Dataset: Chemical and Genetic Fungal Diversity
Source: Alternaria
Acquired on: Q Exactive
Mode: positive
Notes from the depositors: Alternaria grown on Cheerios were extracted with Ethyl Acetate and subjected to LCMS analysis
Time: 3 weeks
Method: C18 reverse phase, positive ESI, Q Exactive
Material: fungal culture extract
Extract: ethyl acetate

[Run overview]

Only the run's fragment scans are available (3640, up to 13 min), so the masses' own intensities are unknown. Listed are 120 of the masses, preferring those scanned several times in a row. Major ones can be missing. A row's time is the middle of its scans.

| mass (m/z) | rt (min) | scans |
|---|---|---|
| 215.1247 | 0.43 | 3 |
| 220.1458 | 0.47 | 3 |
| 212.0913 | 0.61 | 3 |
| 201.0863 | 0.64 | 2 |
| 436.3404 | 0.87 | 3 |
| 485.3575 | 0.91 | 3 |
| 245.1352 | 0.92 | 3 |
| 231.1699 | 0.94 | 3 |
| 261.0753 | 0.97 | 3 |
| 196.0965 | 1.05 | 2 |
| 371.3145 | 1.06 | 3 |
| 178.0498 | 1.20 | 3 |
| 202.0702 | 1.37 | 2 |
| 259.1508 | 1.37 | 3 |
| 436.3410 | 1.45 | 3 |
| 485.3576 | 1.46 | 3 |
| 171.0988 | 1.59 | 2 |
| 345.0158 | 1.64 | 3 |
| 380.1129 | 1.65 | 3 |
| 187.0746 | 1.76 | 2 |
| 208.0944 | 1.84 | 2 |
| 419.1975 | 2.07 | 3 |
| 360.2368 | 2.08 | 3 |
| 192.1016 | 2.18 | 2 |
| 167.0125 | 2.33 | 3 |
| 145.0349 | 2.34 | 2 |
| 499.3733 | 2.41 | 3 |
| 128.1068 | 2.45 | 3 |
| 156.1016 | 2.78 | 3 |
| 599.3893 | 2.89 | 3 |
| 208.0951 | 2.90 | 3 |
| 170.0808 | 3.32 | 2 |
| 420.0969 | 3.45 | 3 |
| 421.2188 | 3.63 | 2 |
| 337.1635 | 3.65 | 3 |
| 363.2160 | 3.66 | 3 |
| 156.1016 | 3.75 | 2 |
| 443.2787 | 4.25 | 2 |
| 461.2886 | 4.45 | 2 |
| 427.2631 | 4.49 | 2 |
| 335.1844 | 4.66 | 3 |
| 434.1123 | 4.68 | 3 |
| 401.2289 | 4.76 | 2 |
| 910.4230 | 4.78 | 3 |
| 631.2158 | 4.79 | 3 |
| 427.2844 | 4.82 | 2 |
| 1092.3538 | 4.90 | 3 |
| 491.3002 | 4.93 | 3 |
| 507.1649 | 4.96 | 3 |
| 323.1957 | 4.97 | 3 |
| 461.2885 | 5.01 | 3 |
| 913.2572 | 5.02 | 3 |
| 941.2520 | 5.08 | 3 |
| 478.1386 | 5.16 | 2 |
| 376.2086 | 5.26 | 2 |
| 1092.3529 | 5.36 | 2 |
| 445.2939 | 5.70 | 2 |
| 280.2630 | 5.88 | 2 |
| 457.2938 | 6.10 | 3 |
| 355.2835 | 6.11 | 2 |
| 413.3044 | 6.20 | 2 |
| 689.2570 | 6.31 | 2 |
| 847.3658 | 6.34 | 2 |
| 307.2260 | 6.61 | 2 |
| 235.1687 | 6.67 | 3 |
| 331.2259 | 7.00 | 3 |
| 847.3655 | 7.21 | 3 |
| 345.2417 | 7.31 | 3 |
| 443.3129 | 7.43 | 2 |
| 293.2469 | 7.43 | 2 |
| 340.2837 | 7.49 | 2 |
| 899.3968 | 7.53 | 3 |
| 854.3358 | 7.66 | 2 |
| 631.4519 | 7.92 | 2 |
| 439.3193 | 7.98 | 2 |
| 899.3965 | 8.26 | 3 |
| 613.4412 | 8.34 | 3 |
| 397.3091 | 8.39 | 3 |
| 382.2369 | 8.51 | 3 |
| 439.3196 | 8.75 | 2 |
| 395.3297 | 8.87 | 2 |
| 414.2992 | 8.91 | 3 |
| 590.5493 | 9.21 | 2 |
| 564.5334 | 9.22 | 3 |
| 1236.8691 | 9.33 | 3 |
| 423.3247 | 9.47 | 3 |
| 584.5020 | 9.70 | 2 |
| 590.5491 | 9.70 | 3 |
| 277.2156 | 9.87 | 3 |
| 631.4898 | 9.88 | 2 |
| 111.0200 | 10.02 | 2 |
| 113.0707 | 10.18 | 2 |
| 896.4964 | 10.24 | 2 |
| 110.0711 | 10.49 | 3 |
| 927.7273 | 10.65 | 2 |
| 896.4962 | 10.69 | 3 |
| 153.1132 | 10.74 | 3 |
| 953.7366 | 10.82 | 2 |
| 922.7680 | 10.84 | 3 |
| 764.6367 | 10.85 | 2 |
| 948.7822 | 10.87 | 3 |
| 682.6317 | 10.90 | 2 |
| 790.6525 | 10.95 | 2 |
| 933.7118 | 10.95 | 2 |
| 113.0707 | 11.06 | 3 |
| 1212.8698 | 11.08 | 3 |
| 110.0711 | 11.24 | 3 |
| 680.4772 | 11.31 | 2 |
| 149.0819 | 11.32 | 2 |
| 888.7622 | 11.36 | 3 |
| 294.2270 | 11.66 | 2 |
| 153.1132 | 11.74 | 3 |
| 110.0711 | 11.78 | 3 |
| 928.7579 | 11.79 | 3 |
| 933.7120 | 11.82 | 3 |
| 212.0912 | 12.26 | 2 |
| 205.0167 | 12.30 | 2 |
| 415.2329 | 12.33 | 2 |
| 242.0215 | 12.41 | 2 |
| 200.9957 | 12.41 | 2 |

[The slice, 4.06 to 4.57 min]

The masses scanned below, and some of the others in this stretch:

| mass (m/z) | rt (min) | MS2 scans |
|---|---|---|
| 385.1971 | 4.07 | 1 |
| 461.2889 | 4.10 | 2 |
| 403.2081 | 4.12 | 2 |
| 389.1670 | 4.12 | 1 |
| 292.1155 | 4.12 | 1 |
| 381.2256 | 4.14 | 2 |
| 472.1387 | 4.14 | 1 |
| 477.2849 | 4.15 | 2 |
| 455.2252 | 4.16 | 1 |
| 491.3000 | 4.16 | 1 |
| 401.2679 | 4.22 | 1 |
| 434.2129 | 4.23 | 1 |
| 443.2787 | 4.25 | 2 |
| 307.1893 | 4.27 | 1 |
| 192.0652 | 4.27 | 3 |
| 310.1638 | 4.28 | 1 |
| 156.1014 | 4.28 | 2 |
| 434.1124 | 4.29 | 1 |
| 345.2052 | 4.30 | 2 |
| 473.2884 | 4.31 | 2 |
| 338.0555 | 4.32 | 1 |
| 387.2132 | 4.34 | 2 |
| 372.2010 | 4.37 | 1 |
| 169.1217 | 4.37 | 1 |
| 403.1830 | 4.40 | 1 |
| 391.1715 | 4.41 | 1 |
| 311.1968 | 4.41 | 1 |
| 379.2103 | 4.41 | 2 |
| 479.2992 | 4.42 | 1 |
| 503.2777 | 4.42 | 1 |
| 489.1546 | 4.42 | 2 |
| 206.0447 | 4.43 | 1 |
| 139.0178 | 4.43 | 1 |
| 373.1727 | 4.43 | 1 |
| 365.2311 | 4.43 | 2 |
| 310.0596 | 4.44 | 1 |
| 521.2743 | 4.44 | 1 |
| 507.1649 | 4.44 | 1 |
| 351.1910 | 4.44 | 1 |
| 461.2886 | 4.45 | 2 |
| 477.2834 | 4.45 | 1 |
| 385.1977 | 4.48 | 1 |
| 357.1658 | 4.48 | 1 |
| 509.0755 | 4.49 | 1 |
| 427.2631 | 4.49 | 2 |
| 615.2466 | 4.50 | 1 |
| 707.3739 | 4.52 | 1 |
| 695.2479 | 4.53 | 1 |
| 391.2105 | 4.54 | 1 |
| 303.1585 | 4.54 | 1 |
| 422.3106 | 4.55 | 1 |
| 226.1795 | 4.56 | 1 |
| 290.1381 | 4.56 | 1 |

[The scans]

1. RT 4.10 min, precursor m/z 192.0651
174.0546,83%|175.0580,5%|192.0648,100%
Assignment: Composition C10H10NO3+; not identified further.
Peak formulas, by exact mass:
- 174.0546 C10H8NO2+ loss of H2O
- 192.0648 C10H10NO3+ (precursor)

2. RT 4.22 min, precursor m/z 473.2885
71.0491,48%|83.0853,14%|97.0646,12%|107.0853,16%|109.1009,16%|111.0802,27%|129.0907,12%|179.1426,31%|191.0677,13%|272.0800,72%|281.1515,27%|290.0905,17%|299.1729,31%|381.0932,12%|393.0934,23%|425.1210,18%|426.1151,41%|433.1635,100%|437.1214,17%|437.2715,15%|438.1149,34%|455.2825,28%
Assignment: Composition C28H41O6+; not identified further. This scan alone may not settle the call. Some main peaks are unassigned, so the spectrum may be mixed.

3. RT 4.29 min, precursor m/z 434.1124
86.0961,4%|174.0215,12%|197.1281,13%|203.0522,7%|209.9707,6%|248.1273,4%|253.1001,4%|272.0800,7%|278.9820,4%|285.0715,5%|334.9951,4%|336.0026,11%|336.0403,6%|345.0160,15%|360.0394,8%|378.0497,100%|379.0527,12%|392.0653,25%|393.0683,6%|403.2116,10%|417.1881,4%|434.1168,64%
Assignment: Losses from the precursor: C3H6 to 392.0653, C4H8 to 378.0497.

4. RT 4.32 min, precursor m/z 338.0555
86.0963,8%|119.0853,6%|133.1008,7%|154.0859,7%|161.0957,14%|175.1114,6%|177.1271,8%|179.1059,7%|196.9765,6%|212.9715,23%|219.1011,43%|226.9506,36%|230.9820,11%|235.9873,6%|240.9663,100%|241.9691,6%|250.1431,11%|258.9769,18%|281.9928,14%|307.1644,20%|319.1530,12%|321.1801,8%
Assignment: Likely inorganic or metal-containing ion. This scan alone may not settle the call.

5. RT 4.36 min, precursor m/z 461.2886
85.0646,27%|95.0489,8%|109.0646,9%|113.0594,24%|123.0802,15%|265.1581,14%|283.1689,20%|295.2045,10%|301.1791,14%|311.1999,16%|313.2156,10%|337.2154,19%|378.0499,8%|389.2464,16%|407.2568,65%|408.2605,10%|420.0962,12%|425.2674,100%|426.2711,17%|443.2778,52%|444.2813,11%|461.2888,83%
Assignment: C27H41O6+; most likely C27H40O6 as [M+H]+. No structure assigned.
Peak formulas, by exact mass:
- 85.0646 C5H9O+
- 95.0489 C6H7O+
- 109.0646 C7H9O+
- 113.0594 C6H9O2+
- 123.0802 C8H11O+
- 283.1689 C19H23O2+
- 295.2045 C21H27O+
- 301.1791 C19H25O3+
- 311.1999 C21H27O2+
- 313.2156 C21H29O2+
- 389.2464 C27H33O2+
- 407.2568 C27H35O3+ loss of 3 H2O
- 425.2674 C27H37O4+ loss of 2 H2O
- 443.2778 C27H39O5+ loss of H2O
- 461.2888 C27H41O6+ (precursor)

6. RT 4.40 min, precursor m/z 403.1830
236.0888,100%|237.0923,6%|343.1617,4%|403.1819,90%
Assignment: Ion formula probably C19H28N2NaO6+. This ion alone may not settle the call.
Peak formulas, by exact mass:
- 236.0888 C10H15NNaO4+
- 343.1617 C17H24N2NaO4+ loss of C2H4O2
- 403.1819 C19H28N2NaO6+ (precursor)

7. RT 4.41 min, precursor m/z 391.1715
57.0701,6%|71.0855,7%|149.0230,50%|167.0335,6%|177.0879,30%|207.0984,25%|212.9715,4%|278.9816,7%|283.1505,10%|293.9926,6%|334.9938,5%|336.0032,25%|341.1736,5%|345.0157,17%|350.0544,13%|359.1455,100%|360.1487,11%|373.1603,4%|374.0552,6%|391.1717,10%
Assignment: C19H28NaO7+; most likely C19H28O7 as [M+Na]+. No structure assigned.
Peak formulas, by exact mass:
- 57.0701 C4H9+
- 71.0855 C5H11+
- 149.0230 C8H5O3+
- 167.0335 C8H7O4+
- 177.0879 C9H14NaO2+
- 207.0984 C10H16NaO3+
- 283.1505 C13H24NaO5+
- 359.1455 C18H24NaO6+ loss of CH4O
- 373.1603 C19H26NaO6+ loss of H2O
- 391.1717 C19H28NaO7+ (precursor)

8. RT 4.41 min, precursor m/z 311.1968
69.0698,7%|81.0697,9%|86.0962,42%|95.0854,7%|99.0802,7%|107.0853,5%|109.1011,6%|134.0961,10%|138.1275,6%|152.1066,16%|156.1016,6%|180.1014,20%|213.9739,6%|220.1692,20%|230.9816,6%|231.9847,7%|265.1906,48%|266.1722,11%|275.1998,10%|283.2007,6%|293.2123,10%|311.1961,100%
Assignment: Ion formula probably C16H27N2O4+. This scan alone may not settle the call.
Peak formulas, by exact mass:
- 69.0698 C5H9+
- 81.0697 C6H9+
- 86.0962 C5H12N+
- 95.0854 C7H11+
- 99.0802 C6H11O+
- 107.0853 C8H11+
- 109.1011 C8H13+
- 134.0961 C9H12N+
- 138.1275 C9H16N+
- 152.1066 C9H14NO+
- 156.1016 C8H14NO2+
- 180.1014 C10H14NO2+
- 220.1692 C14H22NO+ loss of C2H5NO3
- 265.1906 C15H25N2O2+ loss of CH2O2
- 283.2007 C15H27N2O3+ loss of CO
- 311.1961 C16H27N2O4+ (precursor)

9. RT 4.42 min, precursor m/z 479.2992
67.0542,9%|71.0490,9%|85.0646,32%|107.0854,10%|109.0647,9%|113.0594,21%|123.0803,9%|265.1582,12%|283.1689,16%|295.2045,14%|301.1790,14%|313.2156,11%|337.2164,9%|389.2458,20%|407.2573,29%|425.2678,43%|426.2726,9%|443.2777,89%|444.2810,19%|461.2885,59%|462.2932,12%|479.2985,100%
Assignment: C27H43O7+; most likely C27H42O7 as [M+H]+. No structure assigned. Class: Steroids and steroid derivatives.
Peak formulas, by exact mass:
- 67.0542 C5H7+
- 71.0490 C4H7O+
- 85.0646 C5H9O+
- 107.0854 C8H11+
- 109.0647 C7H9O+
- 113.0594 C6H9O2+
- 123.0803 C8H11O+
- 301.1790 C19H25O3+
- 313.2156 C21H29O2+
- 389.2458 C27H33O2+
- 407.2573 C27H35O3+
- 425.2678 C27H37O4+ loss of 3 H2O
- 443.2777 C27H39O5+ loss of 2 H2O
- 461.2885 C27H41O6+ loss of H2O
- 479.2985 C27H43O7+ (precursor)

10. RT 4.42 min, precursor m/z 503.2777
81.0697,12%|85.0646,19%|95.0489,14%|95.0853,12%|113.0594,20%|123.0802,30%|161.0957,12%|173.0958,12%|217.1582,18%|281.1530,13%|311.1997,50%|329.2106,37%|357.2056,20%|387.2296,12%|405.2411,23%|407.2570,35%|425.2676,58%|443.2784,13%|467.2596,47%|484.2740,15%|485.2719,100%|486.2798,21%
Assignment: Fragments with one fitting formula: 123.0802 C8H11O+, 113.0594 C6H9O2+, 95.0853 C7H11+, 95.0489 C6H7O+, 85.0646 C5H9O+, 81.0697 C6H9+.

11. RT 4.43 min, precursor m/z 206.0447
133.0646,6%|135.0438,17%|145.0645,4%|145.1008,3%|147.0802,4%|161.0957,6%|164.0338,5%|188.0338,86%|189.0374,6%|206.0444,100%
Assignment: Ion formula probably C10H8NO4+.
Peak formulas, by exact mass:
- 135.0438 C8H7O2+ loss of C2HNO2
- 164.0338 C8H6NO3+ loss of C2H2O
- 188.0338 C10H6NO3+ loss of H2O
- 206.0444 C10H8NO4+ (precursor)

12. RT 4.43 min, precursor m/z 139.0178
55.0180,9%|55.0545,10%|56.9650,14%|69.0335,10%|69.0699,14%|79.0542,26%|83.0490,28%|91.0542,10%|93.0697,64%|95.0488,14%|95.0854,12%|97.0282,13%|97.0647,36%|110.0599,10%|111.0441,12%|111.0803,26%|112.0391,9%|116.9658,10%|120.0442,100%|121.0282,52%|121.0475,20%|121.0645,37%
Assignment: Reads as calcium adduct ion (CaC4H7N2O+). This scan alone may not settle the call.

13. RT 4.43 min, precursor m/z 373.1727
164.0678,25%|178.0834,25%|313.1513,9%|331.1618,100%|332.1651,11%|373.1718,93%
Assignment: Ion formula probably C18H26N2NaO5+.
Peak formulas, by exact mass:
- 164.0678 C7H11NNaO2+
- 178.0834 C8H13NNaO2+
- 313.1513 C16H22N2NaO3+ loss of C2H4O2
- 331.1618 C16H24N2NaO4+ loss of C2H2O
- 373.1718 C18H26N2NaO5+ (precursor)
Chance of each structure for C18H26N2O5 [M+Na]+:
- COC(=O)C(Cc1ccc(O)cc1)NC(=O)C(CC(C)C)NC(C)=O (0.06)
- COc1ccc(N(CCC(=O)NCC2CCCO2)C(C)=O)c(OC)c1 (0.05)
- COc1ccc(N(CCNC(=O)C2CCOCC2)C(C)=O)c(OC)c1 (0.04)
- none of these (0.85)

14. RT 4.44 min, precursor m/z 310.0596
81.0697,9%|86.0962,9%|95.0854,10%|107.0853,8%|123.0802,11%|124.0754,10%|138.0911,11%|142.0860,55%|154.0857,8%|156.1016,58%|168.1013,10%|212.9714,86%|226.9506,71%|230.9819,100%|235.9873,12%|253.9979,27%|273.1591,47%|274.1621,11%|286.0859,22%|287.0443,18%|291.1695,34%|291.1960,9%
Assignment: Losses from the precursor: C4H8 to 253.9979. Fragments with one fitting formula: 156.1016 C8H14NO2+, 154.0857 C8H12NO2+, 142.0860 C7H12NO2+, 138.0911 C8H12NO+, 124.0754 C7H10NO+, 123.0802 C8H11O+, 107.0853 C8H11+, 95.0854 C7H11+, 86.0962 C5H12N+, 81.0697 C6H9+.

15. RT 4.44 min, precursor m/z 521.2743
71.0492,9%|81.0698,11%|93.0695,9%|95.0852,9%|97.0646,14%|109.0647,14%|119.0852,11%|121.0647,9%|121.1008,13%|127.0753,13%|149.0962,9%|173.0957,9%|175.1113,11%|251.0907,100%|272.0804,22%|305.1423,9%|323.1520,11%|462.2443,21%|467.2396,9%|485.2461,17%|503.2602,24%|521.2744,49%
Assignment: Composition C28H41O9+; not identified further.
Peak formulas, by exact mass:
- 71.0492 C4H7O+
- 81.0698 C6H9+
- 93.0695 C7H9+
- 95.0852 C7H11+
- 97.0646 C6H9O+
- 109.0647 C7H9O+
- 119.0852 C9H11+
- 121.0647 C8H9O+
- 127.0753 C7H11O2+
- 149.0962 C10H13O+
- 173.0957 C12H13O+
- 175.1113 C12H15O+
- 251.0907 C13H15O5+
- 521.2744 C28H41O9+ (precursor)

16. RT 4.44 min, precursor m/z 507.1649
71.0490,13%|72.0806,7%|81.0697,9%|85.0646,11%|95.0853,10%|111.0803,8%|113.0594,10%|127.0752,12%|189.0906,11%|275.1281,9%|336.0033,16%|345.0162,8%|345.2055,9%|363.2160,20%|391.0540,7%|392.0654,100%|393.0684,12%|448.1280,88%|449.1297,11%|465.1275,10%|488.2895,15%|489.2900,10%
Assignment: Fragments with one fitting formula: 127.0752 C7H11O2+, 113.0594 C6H9O2+, 111.0803 C7H11O+, 95.0853 C7H11+, 85.0646 C5H9O+, 81.0697 C6H9+, 72.0806 C4H10N+, 71.0490 C4H7O+.

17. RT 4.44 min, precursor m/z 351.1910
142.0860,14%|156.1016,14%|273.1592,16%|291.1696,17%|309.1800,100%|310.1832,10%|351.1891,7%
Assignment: Losses from the precursor: C2H2O to 309.1800, C2H4O2 to 291.1696. Tentative formulas, best first: C18H27N2O5+, score 0.75. If right, neutral C18H26N2O5, [M+H]+. Assuming C18H27N2O5+: assigned ions: 309.1800 C16H25N2O4+, 291.1696 C16H23N2O3+, 273.1592 C16H21N2O2+, 156.1016 C8H14NO2+, 142.0860 C7H12NO2+.

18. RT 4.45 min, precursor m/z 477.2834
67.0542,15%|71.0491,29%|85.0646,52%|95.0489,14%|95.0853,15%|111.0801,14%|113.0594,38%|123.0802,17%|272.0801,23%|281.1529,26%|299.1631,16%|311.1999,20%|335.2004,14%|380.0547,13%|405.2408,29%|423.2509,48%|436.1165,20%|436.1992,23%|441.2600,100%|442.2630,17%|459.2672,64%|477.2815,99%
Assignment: C27H41O7+; most likely C27H40O7 as [M+H]+. No structure assigned.
Peak formulas, by exact mass:
- 67.0542 C5H7+
- 71.0491 C4H7O+
- 85.0646 C5H9O+
- 95.0489 C6H7O+
- 95.0853 C7H11+
- 111.0801 C7H11O+
- 113.0594 C6H9O2+
- 123.0802 C8H11O+
- 299.1631 C19H23O3+
- 311.1999 C21H27O2+
- 405.2408 C27H33O3+
- 423.2509 C27H35O4+ loss of 3 H2O
- 477.2815 C27H41O7+ (precursor)

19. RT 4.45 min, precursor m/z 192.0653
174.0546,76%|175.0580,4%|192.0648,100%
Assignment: Composition C10H10NO3+; not identified further.
Peak formulas, by exact mass:
- 174.0546 C10H8NO2+ loss of H2O
- 192.0648 C10H10NO3+ (precursor)

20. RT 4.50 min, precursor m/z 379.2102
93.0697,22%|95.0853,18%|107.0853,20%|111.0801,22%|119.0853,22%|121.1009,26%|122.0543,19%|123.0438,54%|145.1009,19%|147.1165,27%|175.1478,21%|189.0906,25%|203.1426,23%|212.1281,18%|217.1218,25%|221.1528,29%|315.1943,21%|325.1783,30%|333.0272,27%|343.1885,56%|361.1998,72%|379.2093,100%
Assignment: Composition C21H31O6+; not identified further.
Peak formulas, by exact mass:
- 93.0697 C7H9+
- 95.0853 C7H11+
- 107.0853 C8H11+
- 111.0801 C7H11O+
- 119.0853 C9H11+
- 123.0438 C7H7O2+
- 145.1009 C11H13+
- 147.1165 C11H15+
- 175.1478 C13H19+
- 189.0906 C12H13O2+
- 203.1426 C14H19O+
- 217.1218 C14H17O2+
- 221.1528 C14H21O2+
- 315.1943 C20H27O3+ loss of CH2O2 + H2O
- 325.1783 C21H25O3+ loss of 3 H2O
- 343.1885 C21H27O4+ loss of 2 H2O
- 361.1998 C21H29O5+ loss of H2O
- 379.2093 C21H31O6+ (precursor)

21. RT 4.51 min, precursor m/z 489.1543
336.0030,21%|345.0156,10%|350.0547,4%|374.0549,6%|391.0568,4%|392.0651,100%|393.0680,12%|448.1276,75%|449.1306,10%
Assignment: No confident match or formula.

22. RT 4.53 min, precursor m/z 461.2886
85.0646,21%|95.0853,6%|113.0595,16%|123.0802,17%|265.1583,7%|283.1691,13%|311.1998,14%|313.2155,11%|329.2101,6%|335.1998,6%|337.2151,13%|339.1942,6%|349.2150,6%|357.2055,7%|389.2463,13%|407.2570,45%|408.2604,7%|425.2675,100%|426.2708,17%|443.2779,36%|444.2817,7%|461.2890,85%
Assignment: Appears at about the same time as scan 9, and the two masses fit one molecule, C27H42O7, as [M+H]+ there and [M+H-H2O]+ here. That would make the ion C27H41O6+.
Peak formulas, by exact mass:
- 85.0646 C5H9O+
- 95.0853 C7H11+
- 113.0595 C6H9O2+
- 123.0802 C8H11O+
- 283.1691 C19H23O2+
- 311.1998 C21H27O2+
- 313.2155 C21H29O2+
- 329.2101 C21H29O3+
- 349.2150 C24H29O2+
- 357.2055 C22H29O4+
- 389.2463 C27H33O2+
- 407.2570 C27H35O3+ loss of 3 H2O
- 425.2675 C27H37O4+ loss of 2 H2O
- 443.2779 C27H39O5+ loss of H2O
- 461.2890 C27H41O6+ (precursor)

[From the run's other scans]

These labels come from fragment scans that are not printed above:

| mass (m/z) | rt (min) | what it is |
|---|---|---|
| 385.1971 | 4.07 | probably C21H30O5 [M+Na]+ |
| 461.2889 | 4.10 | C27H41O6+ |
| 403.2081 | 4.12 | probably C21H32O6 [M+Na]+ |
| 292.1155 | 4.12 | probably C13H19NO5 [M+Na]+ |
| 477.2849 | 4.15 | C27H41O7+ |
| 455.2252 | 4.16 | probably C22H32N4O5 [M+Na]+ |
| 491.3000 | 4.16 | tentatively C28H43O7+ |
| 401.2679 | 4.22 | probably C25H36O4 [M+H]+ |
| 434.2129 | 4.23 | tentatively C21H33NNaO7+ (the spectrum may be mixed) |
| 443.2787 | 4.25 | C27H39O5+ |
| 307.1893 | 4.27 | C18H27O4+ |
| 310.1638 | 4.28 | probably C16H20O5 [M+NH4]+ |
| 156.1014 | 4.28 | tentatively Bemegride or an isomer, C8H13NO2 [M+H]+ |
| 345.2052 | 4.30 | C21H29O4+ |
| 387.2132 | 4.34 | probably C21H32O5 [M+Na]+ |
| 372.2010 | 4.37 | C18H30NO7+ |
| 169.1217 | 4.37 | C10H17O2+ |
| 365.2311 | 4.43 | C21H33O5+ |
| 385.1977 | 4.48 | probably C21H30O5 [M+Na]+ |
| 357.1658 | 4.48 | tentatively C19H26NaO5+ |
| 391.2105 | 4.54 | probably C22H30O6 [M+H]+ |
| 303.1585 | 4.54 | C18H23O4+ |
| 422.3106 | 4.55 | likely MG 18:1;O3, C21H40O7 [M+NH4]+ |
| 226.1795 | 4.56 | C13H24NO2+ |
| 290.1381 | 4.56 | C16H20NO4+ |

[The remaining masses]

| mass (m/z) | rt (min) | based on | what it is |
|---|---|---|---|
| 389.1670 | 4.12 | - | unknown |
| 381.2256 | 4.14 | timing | probably [M+H]+ of the molecule that gives 403.2081 (C21H32O6) |
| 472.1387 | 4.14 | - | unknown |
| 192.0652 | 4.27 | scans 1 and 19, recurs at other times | C10H10NO3+ (perhaps background, or a peak's tail) |
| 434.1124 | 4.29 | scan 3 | unknown |
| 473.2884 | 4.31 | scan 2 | probably C28H41O6+ (the spectrum may be mixed) |
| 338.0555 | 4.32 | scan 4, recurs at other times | probably an inorganic or metal-containing ion (perhaps background, or a peak's tail) |
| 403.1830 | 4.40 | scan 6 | tentatively C19H28N2NaO6+ |
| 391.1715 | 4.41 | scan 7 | probably C19H28O7 [M+Na]+ |
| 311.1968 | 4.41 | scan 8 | tentatively C16H27N2O4+ |
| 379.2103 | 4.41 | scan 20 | C21H31O6+ |
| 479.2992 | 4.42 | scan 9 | probably C27H42O7 [M+H]+ |
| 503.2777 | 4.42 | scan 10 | unknown |
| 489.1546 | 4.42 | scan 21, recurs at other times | unknown (perhaps background, or a peak's tail) |
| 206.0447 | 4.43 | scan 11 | tentatively C10H8NO4+ |
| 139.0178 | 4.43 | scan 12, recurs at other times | probably a calcium adduct ion (perhaps background, or a peak's tail) |
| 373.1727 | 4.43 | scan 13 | tentatively C18H26N2NaO5+ |
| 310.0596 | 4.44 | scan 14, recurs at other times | unknown (perhaps background, or a peak's tail) |
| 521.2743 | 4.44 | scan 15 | C28H41O9+ |
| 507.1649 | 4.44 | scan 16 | unknown |
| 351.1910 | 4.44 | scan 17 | unknown |
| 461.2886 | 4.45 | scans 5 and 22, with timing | probably [M+H-H2O]+ of the molecule that gives 479.2992 (C27H42O7) |
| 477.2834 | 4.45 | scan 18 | probably C27H40O7 [M+H]+ |
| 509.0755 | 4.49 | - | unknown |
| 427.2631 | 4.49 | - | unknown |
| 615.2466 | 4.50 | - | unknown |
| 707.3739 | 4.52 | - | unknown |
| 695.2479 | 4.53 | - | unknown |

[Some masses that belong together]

- At 4.12 min, 2 masses probably come from one molecule, C21H32O6: 403.2081 [M+Na]+ and 381.2256 [M+H]+.
- At 4.42 min, 2 masses probably come from one molecule, C27H42O7: 479.2992 [M+H]+ and 461.2886 [M+H-H2O]+.